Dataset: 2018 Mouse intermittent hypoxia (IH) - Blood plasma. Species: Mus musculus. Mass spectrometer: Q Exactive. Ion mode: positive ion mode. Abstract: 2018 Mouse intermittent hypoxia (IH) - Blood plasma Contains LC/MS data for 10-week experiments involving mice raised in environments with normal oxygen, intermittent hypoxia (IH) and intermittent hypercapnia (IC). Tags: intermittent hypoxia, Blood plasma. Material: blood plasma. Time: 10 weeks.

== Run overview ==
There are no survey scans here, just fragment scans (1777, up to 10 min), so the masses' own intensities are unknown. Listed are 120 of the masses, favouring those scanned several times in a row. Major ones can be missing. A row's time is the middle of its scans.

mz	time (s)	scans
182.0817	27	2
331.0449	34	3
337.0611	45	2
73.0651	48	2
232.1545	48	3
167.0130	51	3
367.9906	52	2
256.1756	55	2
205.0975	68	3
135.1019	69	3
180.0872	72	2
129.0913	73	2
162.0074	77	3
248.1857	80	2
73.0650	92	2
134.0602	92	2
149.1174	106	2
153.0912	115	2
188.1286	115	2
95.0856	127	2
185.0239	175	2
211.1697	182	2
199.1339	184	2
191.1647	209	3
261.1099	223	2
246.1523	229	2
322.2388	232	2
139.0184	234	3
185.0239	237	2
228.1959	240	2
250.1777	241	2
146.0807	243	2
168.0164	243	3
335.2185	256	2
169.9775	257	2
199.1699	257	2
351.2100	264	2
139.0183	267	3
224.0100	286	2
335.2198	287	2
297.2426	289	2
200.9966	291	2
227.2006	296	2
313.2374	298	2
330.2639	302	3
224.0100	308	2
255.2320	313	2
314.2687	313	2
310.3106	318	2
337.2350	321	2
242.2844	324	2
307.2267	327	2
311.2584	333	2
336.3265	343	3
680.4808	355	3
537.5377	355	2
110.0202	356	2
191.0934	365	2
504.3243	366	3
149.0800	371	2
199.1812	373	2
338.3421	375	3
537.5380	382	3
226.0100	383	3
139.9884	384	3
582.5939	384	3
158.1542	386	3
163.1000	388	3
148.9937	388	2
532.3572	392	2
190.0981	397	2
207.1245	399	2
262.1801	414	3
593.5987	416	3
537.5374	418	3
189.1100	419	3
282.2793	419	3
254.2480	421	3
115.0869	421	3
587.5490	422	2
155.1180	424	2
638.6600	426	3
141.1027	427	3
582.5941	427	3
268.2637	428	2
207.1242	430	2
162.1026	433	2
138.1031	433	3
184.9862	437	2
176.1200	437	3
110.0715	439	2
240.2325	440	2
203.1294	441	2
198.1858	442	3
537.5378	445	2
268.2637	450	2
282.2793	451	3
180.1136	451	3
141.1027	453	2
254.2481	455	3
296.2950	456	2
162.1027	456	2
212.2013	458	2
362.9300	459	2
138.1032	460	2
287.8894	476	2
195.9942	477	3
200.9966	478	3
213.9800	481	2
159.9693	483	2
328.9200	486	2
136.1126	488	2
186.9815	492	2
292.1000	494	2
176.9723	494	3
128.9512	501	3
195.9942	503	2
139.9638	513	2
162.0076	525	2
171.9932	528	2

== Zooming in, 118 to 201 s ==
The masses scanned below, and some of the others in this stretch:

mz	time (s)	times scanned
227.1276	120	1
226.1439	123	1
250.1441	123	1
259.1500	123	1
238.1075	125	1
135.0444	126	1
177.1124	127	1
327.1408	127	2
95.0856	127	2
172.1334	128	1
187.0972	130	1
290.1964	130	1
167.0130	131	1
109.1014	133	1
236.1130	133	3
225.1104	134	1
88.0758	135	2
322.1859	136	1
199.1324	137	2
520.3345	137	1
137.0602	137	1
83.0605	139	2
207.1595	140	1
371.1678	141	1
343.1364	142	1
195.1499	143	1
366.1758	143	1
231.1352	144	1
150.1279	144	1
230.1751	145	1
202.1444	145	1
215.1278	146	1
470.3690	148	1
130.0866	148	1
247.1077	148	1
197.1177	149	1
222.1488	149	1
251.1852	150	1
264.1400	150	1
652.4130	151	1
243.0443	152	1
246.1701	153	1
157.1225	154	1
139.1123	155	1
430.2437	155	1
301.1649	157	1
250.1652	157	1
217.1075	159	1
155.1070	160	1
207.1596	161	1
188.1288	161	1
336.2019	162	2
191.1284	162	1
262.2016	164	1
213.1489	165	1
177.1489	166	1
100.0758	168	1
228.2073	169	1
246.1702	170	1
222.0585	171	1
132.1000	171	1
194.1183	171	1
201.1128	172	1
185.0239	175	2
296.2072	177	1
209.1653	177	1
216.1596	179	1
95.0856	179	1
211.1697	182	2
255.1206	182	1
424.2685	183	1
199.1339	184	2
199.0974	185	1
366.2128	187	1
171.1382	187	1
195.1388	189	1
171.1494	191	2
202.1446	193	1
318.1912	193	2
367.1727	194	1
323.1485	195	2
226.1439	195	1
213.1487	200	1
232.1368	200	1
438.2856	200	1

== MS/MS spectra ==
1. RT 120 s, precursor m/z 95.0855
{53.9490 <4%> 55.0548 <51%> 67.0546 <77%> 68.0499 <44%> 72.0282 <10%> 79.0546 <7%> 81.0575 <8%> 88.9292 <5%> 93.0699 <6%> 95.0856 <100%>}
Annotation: Ion formula C7H11+; adduct and structure open. (p = 0.99).
Peak formulas, by exact mass:
95.0856 precursor
79.0546 C6H7+ (CH4 lost)
67.0546 C5H7+ (C2H4 lost)
55.0548 C4H7+ (C3H4 lost)

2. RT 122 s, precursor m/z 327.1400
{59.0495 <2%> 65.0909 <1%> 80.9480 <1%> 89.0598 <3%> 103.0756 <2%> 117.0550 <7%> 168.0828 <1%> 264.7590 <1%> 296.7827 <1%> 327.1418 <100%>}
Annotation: Ion formula C11H23N2O9+; adduct and structure open. Another ion of the same compound would help confirm this. (p = 0.92).
Peak formulas, by exact mass:
327.1418 precursor
117.0550 C5H9O3+
103.0756 C5H11O2+
89.0598 C4H9O2+
59.0495 C3H7O+

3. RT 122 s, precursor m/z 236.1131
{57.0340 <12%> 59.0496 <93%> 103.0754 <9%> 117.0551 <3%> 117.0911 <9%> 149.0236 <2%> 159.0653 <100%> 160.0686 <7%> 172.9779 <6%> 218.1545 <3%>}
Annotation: Likely formula C9H14O6 ([M+NH4]+, ion C9H18NO6+). (p = 0.98).
Structure candidates for C9H14O6 [M+NH4]+, most likely first:
1,1-diacetyloxypropan-2-yl acetate, CC(=O)OC(C)C(OC(C)=O)OC(C)=O: 0.24
triacetin, CC(=O)OCC(COC(C)=O)OC(C)=O: 0.21
3,3-diacetyloxypropyl acetate, CC(=O)OCCC(OC(C)=O)OC(C)=O: 0.05
not listed: 0.50
Peak formulas, by exact mass:
159.0653 C7H11O4+ (C2H7NO2 lost)
117.0911 C6H13O2+
103.0754 C5H11O2+
59.0496 C3H7O+
57.0340 C3H5O+

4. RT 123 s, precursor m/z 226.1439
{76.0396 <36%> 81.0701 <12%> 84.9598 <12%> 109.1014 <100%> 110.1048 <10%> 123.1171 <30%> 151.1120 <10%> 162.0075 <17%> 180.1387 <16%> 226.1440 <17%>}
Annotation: Likely formula C12H19NO3 ([M+H]+, ion C12H20NO3+). (p = 0.73). Class: Carboxylic acids and derivatives.
Peak formulas, by exact mass:
226.1440 precursor
180.1387 C11H18NO+ (CH2O2 lost)
151.1120 C10H15O+ (C2H5NO2 lost)
123.1171 C9H15+
109.1014 C8H13+
81.0701 C6H9+
76.0396 C2H6NO2+

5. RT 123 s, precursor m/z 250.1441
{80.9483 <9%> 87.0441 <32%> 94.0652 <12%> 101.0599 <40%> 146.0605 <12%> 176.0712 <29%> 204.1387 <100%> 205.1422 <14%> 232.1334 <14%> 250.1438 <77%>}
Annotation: Ion formula C14H20NO3+; adduct and structure open. (p = 1.00).
Peak formulas, by exact mass:
250.1438 precursor
232.1334 C14H18NO2+ (H2O lost)
204.1387 C13H18NO+ (CH2O2 lost)
176.0712 C10H10NO2+ (C4H10O lost)
146.0605 C9H8NO+
101.0599 C5H9O2+
94.0652 C6H8N+
87.0441 C4H7O2+

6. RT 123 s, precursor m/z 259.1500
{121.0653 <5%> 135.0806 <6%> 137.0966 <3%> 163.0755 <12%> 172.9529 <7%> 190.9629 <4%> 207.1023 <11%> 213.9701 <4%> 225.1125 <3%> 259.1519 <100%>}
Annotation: No confident match or formula.

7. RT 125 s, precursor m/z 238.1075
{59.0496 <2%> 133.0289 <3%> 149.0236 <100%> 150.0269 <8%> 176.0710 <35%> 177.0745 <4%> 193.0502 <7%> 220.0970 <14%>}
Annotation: Likely formula C12H15NO4 ([M+H]+, ion C12H16NO4+). (p = 0.98). Class: Benzene and substituted derivatives.
Structure candidates for C12H15NO4 [M+H]+, most likely first:
CN(C)C(=O)c1ccccc1C(=O)OCCO (in silico): 0.20
not listed: 0.80
Peak formulas, by exact mass:
220.0970 C12H14NO3+ (H2O lost)
193.0502 C10H9O4+ (C2H7N lost)
176.0710 C10H10NO2+ (C2H6O2 lost)
149.0236 C8H5O3+ (C4H11NO lost)

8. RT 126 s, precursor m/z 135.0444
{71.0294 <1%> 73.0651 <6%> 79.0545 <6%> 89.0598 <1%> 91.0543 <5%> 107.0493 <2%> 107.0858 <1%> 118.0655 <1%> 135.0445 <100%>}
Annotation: Ion formula C8H7O2+; adduct and structure open. May be an in-source fragment. (p = 0.95).
Peak formulas, by exact mass:
135.0445 precursor
107.0493 C7H7O+ (CO lost)
91.0543 C7H7+ (CO2 lost)
79.0545 C6H7+ (C2O2 lost)

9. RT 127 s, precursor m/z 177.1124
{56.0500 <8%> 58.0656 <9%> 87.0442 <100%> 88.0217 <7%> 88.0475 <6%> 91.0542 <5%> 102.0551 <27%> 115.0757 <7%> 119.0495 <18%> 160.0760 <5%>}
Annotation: Likely formula C8H16O4 ([M+H]+, ion C8H17O4+). (p = 0.92).
Structure candidates for C8H16O4 [M+H]+, most likely first:
2-(2-ethoxyethoxy)ethyl acetate, CCOCCOCCOC(C)=O: 0.14
not listed: 0.86
Peak formulas, by exact mass:
115.0757 C6H11O2+ (C2H6O2 lost)
91.0542 C7H7+
87.0442 C4H7O2+ (C4H10O2 lost)

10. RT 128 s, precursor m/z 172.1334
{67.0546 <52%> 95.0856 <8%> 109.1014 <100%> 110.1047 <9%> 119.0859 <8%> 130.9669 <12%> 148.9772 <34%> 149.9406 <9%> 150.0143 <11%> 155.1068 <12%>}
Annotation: Likely formula C9H14O2 ([M+NH4]+, ion C9H18NO2+). (p = 0.94).
Peak formulas, by exact mass:
155.1068 C9H15O2+ (NH3 lost)
119.0859 C9H11+ (2 H2O + NH3 lost)
109.1014 C8H13+ (CH5NO2 lost)
95.0856 C7H11+ (C2H7NO2 lost)
67.0546 C5H7+

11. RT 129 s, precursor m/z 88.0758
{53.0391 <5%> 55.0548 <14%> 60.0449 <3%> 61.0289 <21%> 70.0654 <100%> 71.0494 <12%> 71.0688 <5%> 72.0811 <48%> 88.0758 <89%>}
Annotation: Likely formula C4H9NO ([M+H]+, ion C4H10NO+). (p = 0.94).
Structure candidates for C4H9NO [M+H]+, most likely first:
Isobutyramide, CC(C)C(N)=O: 0.39
3-aminobutan-2-one, CC(=O)C(C)N: 0.05
not listed: 0.56
Peak formulas, by exact mass:
88.0758 precursor
71.0494 C4H7O+ (NH3 lost)
70.0654 C4H8N+ (H2O lost)
53.0391 C4H5+ (H2O + NH3 lost)

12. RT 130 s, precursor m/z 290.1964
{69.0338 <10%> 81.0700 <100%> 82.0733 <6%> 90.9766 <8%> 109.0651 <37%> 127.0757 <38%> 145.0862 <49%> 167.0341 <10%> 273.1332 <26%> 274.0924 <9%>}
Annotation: Likely formula C14H24O5 ([M+NH4]+, ion C14H28NO5+). (p = 0.93). Class: Carboxylic acids and derivatives.
Peak formulas, by exact mass:
145.0862 C7H13O3+
127.0757 C7H11O2+
109.0651 C7H9O+
81.0700 C6H9+
69.0338 C4H5O+

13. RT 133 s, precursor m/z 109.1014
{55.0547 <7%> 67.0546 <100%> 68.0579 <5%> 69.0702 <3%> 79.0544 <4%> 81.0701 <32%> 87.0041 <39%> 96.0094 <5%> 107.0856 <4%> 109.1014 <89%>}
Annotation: Ion formula C8H13+; adduct and structure open. (p = 1.00).
Peak formulas, by exact mass:
109.1014 precursor
81.0701 C6H9+ (C2H4 lost)
67.0546 C5H7+ (C3H6 lost)
55.0547 C4H7+ (C4H6 lost)

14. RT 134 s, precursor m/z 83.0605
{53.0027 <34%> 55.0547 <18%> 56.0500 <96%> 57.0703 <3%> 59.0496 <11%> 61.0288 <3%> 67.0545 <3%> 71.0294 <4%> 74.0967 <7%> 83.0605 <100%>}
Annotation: Likely formula C4H6N2 ([M+H]+, ion C4H7N2+). (p = 0.96).
Structure candidates for C4H6N2 [M+H]+, most likely first:
Fomepizole, Cc1cn[nH]c1: 0.48
4-methylimidazole, Cc1cnc[nH]1: 0.06
not listed: 0.46
Peak formulas, by exact mass:
83.0605 precursor
56.0500 C3H6N+ (HCN lost)

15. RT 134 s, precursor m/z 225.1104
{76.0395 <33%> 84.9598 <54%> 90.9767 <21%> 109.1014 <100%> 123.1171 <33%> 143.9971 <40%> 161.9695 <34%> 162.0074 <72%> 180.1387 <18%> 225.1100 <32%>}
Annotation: Small ions: 123.1171 C9H15+, 109.1014 C8H13+, 76.0395 C2H6NO2+.

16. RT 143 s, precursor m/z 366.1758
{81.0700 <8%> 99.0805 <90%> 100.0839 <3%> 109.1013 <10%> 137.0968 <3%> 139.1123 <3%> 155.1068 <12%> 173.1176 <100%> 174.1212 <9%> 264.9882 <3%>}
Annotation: Likely formula C15H24O9 ([M+NH4]+, ion C15H28NO9+). (p = 0.79).
Structure candidates for C15H24O9 [M+NH4]+, most likely first:
O=C(O)C1OC(OCC2COC3(CCCCC3)O2)C(O)C(O)C1O: 0.09
CCC1CCC(C(C)C(=O)OC2OC(C(=O)O)C(O)C(O)C2O)O1 (in silico): 0.07
not listed: 0.84
Peak formulas, by exact mass:
173.1176 C9H17O3+
155.1068 C9H15O2+
109.1013 C8H13+
99.0805 C6H11O+
81.0700 C6H9+

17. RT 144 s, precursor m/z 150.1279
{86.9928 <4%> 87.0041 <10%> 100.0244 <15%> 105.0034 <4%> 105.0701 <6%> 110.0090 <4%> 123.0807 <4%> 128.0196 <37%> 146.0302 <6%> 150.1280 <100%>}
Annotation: Tentative composition C10H16N+.

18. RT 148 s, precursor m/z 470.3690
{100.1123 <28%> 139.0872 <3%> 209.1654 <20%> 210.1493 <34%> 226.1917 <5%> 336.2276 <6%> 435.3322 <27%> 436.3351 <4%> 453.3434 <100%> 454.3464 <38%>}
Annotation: [M+NH4]+ of C24H44N4O4; best candidate, uncertain: O=C1CCCCC(=O)NCCCCCCNC(=O)CCCCC(=O)NCCCCCCN1. (p = 0.64). Class: Lactams.
Structure candidates for C24H44N4O4 [M+NH4]+, most likely first:
O=C1CCCCC(=O)NCCCCCCNC(=O)CCCCC(=O)NCCCCCCN1: 0.64
not listed: 0.36
Peak formulas, by exact mass:
453.3434 C24H45N4O4+ (NH3 lost)
226.1917 C12H24N3O+
210.1493 C12H20NO2+
209.1654 C12H21N2O+
100.1123 C6H14N+

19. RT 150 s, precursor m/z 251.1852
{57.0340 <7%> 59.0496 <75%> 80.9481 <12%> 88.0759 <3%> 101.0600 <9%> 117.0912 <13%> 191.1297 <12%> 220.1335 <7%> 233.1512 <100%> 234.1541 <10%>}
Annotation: Ion formula C12H27O5+; adduct and structure open. This scan alone may not settle the call.

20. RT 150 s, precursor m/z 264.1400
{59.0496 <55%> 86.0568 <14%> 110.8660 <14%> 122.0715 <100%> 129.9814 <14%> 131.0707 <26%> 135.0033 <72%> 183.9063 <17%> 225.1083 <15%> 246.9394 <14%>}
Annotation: Small ions: 131.0707 C6H11O3+, 59.0496 C3H7O+.

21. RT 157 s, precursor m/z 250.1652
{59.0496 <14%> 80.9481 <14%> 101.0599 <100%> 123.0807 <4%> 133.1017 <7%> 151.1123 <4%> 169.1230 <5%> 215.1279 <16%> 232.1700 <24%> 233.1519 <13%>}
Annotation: Tentative composition C11H24NO5+. (p = 0.64).
Peak formulas, by exact mass:
215.1279 C11H19O4+ (H2O + NH3 lost)
169.1230 C10H17O2+
151.1123 C10H15O+
133.1017 C10H13+
123.0807 C8H11O+
101.0599 C5H9O2+
59.0496 C3H7O+

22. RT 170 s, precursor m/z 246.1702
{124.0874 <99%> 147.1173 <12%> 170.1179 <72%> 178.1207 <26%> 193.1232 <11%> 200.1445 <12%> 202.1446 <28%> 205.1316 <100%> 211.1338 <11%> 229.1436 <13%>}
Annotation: Ion formula C12H24NO4+; adduct and structure open. (p = 0.99).
Peak formulas, by exact mass:
229.1436 C12H21O4+ (NH3 lost)
211.1338 C12H19O3+ (H2O + NH3 lost)
202.1446 C10H20NO3+ (C2H4O lost)
193.1232 C12H17O2+ (2 H2O + NH3 lost)
170.1179 C9H16NO2+ (C3H8O2 lost)
147.1173 C11H15+

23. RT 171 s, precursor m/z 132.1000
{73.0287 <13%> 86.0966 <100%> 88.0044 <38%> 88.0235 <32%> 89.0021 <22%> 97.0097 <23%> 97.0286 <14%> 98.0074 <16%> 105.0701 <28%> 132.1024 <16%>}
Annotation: Ion formula C6H14NO2+; adduct and structure open. Much of the strong signal is not assigned to this ion.

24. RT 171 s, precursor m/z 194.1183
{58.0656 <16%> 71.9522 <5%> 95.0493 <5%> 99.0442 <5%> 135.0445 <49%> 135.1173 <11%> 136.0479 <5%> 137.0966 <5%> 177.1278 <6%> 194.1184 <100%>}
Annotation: Ion formula C11H16NO2+; adduct and structure open. (p = 1.00).
Peak formulas, by exact mass:
194.1184 precursor
137.0966 C9H13O+ (C2H3NO lost)
135.1173 C10H15+ (CHNO2 lost)
135.0445 C8H7O2+ (C3H9N lost)
99.0442 C5H7O2+ (C6H9N lost)
95.0493 C6H7O+ (C5H9NO lost)
58.0656 C3H8N+

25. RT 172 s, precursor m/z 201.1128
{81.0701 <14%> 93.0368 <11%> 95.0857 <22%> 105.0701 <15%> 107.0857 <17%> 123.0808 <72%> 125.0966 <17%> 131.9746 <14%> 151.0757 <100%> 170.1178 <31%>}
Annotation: Likely formula C10H16O4 ([M+H]+, ion C10H17O4+). (p = 0.92).
Peak formulas, by exact mass:
151.0757 C9H11O2+
125.0966 C8H13O+ (C2H4O3 lost)
123.0808 C8H11O+ (C2H6O3 lost)
107.0857 C8H11+ (C2H6O4 lost)
105.0701 C8H9+
95.0857 C7H11+
81.0701 C6H9+

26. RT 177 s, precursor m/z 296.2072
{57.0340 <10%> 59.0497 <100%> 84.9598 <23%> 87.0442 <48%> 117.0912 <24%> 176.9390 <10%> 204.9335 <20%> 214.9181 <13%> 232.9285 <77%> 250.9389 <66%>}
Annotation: Likely formula C13H26O6 ([M+NH4]+, ion C13H30NO6+). Much of the strong signal is not assigned to this ion.

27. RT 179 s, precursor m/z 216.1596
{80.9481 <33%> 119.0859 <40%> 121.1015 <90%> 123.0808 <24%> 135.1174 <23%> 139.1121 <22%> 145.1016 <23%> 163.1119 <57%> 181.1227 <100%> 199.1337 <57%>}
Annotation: Likely formula C11H18O3 ([M+NH4]+, ion C11H22NO3+). (p = 0.95).
Structure candidates for C11H18O3 [M+NH4]+, most likely first:
5-(6-oxoheptyl)oxolan-2-one, CC(=O)CCCCCC1CCC(=O)O1: 0.30
undecane-2,5,10-trione, CC(=O)CCCCC(=O)CCC(C)=O: 0.12
CC(=O)CCCCC1OC(=O)CC1C (in silico): 0.04
not listed: 0.54
Peak formulas, by exact mass:
199.1337 C11H19O3+ (NH3 lost)
181.1227 C11H17O2+ (H2O + NH3 lost)
163.1119 C11H15O+ (2 H2O + NH3 lost)
145.1016 C11H13+
139.1121 C9H15O+ (C2H7NO2 lost)
135.1174 C10H15+
123.0808 C8H11O+
121.1015 C9H13+
119.0859 C9H11+

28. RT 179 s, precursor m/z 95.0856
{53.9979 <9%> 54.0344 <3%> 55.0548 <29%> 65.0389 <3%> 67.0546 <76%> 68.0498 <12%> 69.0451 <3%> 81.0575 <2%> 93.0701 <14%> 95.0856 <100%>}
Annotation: Ion formula C7H11+; adduct and structure open. May be an in-source fragment. (p = 1.00).
Peak formulas, by exact mass:
95.0856 precursor
67.0546 C5H7+ (C2H4 lost)
65.0389 C5H5+ (C2H6 lost)
55.0548 C4H7+ (C3H4 lost)

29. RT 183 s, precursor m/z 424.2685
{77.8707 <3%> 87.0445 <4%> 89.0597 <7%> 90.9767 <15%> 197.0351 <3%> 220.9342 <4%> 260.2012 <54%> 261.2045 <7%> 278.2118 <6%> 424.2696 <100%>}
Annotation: Tentative composition C23H38NO6+. (p = 0.62).
Peak formulas, by exact mass:
424.2696 precursor
278.2118 C17H28NO2+
260.2012 C17H26NO+
87.0445 C4H7O2+

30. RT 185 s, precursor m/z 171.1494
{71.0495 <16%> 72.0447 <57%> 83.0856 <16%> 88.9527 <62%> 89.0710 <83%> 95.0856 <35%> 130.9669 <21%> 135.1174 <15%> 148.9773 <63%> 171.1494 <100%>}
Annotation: Ion formula C9H19N2O+; adduct and structure open. (p = 0.96).
Structure candidates for C9H18N2O [M+H]+, most likely first:
3-Cyclohexyl-1,1-dimethylurea, CN(C)C(=O)NC1CCCCC1: 0.37
not listed: 0.63
Peak formulas, by exact mass:
171.1494 precursor
95.0856 C7H11+ (C2H8N2O lost)
89.0710 C3H9N2O+ (C6H10 lost)
83.0856 C6H11+ (C3H8N2O lost)
72.0447 C3H6NO+ (C6H13N lost)
71.0495 C4H7O+

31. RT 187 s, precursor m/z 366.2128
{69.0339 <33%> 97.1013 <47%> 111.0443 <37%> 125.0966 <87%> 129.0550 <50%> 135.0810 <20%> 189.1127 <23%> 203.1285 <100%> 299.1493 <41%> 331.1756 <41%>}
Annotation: Likely formula C16H28O8 ([M+NH4]+, ion C16H32NO8+). (p = 0.99).
Peak formulas, by exact mass:
331.1756 C16H27O7+ (H2O + NH3 lost)
299.1493 C15H23O6+
203.1285 C10H19O4+
189.1127 C9H17O4+
135.0810 C9H11O+
129.0550 C6H9O3+
125.0966 C8H13O+
111.0443 C6H7O2+
97.1013 C7H13+
69.0339 C4H5O+

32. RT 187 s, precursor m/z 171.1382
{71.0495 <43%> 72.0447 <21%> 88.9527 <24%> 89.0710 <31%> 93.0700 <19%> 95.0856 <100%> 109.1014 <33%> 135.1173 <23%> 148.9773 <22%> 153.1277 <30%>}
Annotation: Ion formula C10H19O2+; adduct and structure open. (p = 0.98).
Peak formulas, by exact mass:
153.1277 C10H17O+ (H2O lost)
135.1173 C10H15+ (2 H2O lost)
109.1014 C8H13+ (C2H6O2 lost)
95.0856 C7H11+ (C3H8O2 lost)
93.0700 C7H9+
71.0495 C4H7O+

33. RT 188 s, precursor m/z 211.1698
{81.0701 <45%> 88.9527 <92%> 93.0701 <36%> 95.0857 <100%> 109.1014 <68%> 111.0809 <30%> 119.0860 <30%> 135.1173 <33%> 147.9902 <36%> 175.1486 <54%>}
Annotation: Ion formula C13H23O2+; adduct and structure open. (p = 1.00).
Peak formulas, by exact mass:
175.1486 C13H19+ (2 H2O lost)
135.1173 C10H15+ (C3H8O2 lost)
111.0809 C7H11O+
109.1014 C8H13+
95.0857 C7H11+
93.0701 C7H9+
81.0701 C6H9+

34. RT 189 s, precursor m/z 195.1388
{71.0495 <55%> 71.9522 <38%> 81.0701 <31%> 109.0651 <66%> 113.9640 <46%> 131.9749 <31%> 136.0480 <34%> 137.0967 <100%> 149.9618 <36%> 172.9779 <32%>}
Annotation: Ion formula C12H19O2+; adduct and structure open. (p = 0.92).
Peak formulas, by exact mass:
137.0967 C9H13O+ (C3H6O lost)
109.0651 C7H9O+ (C5H10O lost)
81.0701 C6H9+
71.0495 C4H7O+

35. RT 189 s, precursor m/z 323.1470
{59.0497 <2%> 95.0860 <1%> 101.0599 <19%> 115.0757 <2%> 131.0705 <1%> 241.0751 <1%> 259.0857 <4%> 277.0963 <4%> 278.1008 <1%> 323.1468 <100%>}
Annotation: Likely formula C15H24O6 ([M+Na]+, ion C15H24NaO6+). Another ion of the same compound would help confirm this. (p = 0.93).
Peak formulas, by exact mass:
323.1468 precursor
131.0705 C6H11O3+
115.0757 C6H11O2+
101.0599 C5H9O2+
95.0860 C7H11+
59.0497 C3H7O+

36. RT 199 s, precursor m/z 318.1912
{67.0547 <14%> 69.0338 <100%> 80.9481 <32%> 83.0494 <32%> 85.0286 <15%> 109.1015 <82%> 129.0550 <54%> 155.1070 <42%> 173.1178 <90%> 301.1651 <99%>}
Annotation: Likely formula C15H24O6 ([M+NH4]+, ion C15H28NO6+). (p = 0.97).
Peak formulas, by exact mass:
301.1651 C15H25O6+ (NH3 lost)
173.1178 C9H17O3+
155.1070 C9H15O2+
129.0550 C6H9O3+
109.1015 C8H13+
85.0286 C4H5O2+
83.0494 C5H7O+
69.0338 C4H5O+
67.0547 C5H7+

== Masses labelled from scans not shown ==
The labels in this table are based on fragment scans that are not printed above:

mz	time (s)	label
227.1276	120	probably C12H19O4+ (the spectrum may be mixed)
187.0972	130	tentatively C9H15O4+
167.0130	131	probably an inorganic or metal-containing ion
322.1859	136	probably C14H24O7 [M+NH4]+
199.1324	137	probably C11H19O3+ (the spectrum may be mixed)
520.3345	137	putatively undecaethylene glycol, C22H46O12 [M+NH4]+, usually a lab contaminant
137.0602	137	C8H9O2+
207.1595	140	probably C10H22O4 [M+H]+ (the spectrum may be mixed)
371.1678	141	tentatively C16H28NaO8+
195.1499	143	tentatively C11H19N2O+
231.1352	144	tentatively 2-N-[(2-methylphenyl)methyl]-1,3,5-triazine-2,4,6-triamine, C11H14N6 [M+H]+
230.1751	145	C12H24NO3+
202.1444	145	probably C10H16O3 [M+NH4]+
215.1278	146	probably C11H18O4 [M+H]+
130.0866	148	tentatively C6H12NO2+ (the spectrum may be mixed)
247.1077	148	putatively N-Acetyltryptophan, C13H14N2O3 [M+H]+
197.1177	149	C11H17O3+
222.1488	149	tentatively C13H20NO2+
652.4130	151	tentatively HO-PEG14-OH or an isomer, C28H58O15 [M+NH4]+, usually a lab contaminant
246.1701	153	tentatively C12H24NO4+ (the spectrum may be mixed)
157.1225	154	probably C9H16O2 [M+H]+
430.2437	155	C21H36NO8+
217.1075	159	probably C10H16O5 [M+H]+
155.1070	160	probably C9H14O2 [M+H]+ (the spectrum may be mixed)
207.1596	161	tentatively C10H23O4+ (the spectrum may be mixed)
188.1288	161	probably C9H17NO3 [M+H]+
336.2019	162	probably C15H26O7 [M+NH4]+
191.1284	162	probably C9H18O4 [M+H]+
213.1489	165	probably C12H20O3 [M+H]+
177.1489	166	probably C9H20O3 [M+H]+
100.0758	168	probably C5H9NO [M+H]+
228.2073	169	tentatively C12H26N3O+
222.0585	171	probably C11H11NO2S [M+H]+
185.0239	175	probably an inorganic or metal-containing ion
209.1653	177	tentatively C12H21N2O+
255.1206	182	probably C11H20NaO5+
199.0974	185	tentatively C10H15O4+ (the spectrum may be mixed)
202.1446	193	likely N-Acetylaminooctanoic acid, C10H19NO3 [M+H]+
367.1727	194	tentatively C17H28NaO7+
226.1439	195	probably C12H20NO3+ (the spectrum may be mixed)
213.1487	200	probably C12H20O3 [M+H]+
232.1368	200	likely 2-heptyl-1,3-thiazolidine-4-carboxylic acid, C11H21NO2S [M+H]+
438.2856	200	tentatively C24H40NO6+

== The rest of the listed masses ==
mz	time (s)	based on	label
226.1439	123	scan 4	probably C12H19NO3 [M+H]+
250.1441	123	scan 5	C14H20NO3+
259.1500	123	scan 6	unassigned
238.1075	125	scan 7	probably C12H15NO4 [M+H]+
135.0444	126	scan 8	C8H7O2+
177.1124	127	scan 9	probably C8H16O4 [M+H]+
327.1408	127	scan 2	probably C11H23N2O9+
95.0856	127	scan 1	C7H11+
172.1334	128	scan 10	probably C9H14O2 [M+NH4]+
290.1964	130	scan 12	probably C14H24O5 [M+NH4]+
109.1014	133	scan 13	C8H13+
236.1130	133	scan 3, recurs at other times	probably C9H14O6 [M+NH4]+ (perhaps background, or a peak's tail)
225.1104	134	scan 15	unassigned
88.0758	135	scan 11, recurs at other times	probably C4H9NO [M+H]+ (perhaps background, or a peak's tail)
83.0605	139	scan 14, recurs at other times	probably C4H6N2 [M+H]+ (perhaps background, or a peak's tail)
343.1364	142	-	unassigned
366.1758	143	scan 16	probably C15H24O9 [M+NH4]+
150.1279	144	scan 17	tentatively C10H16N+
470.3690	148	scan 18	tentatively O=C1CCCCC(=O)NCCCCCCNC(=O)CCCCC(=O)NCCCCCCN1, C24H44N4O4 [M+NH4]+, usually a lab contaminant
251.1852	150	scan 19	probably C12H27O5+
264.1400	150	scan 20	unassigned
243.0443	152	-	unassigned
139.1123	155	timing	probably [M+H-H2O]+ of the molecule that gives 157.1225 (C9H16O2)
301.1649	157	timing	probably [M+H-H2O]+ of the molecule that gives 336.2019 (C15H26O7)
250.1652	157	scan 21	tentatively C11H24NO5+
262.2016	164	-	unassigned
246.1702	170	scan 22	C12H24NO4+
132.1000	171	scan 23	probably C6H14NO2+ (the spectrum may be mixed)
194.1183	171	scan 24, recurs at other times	C11H16NO2+ (perhaps background, or a peak's tail)
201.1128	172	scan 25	probably C10H16O4 [M+H]+
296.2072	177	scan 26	probably C13H26O6 [M+NH4]+ (the spectrum may be mixed)
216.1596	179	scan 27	probably C11H18O3 [M+NH4]+
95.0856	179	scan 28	C7H11+
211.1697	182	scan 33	C13H23O2+
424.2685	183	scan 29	tentatively C23H38NO6+
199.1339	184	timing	probably [M+H]+ of the molecule that gives 216.1596 (C11H18O3)
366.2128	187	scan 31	probably C16H28O8 [M+NH4]+
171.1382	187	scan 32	C10H19O2+
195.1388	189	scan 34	C12H19O2+
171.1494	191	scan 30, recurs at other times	C9H19N2O+ (perhaps background, or a peak's tail)
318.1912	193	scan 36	probably C15H24O6 [M+NH4]+
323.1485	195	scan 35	probably C15H24O6 [M+Na]+

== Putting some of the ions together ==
- At 154 s, 2 masses probably come from one molecule, C9H16O2: 157.1225 [M+H]+ and 139.1123 [M+H-H2O]+.
- At 162 s, 2 masses probably come from one molecule, C15H26O7: 336.2019 [M+NH4]+ and 301.1649 [M+H-H2O]+.
- At 179 s, 2 masses probably come from one molecule, C11H18O3: 216.1596 [M+NH4]+ and 199.1339 [M+H]+.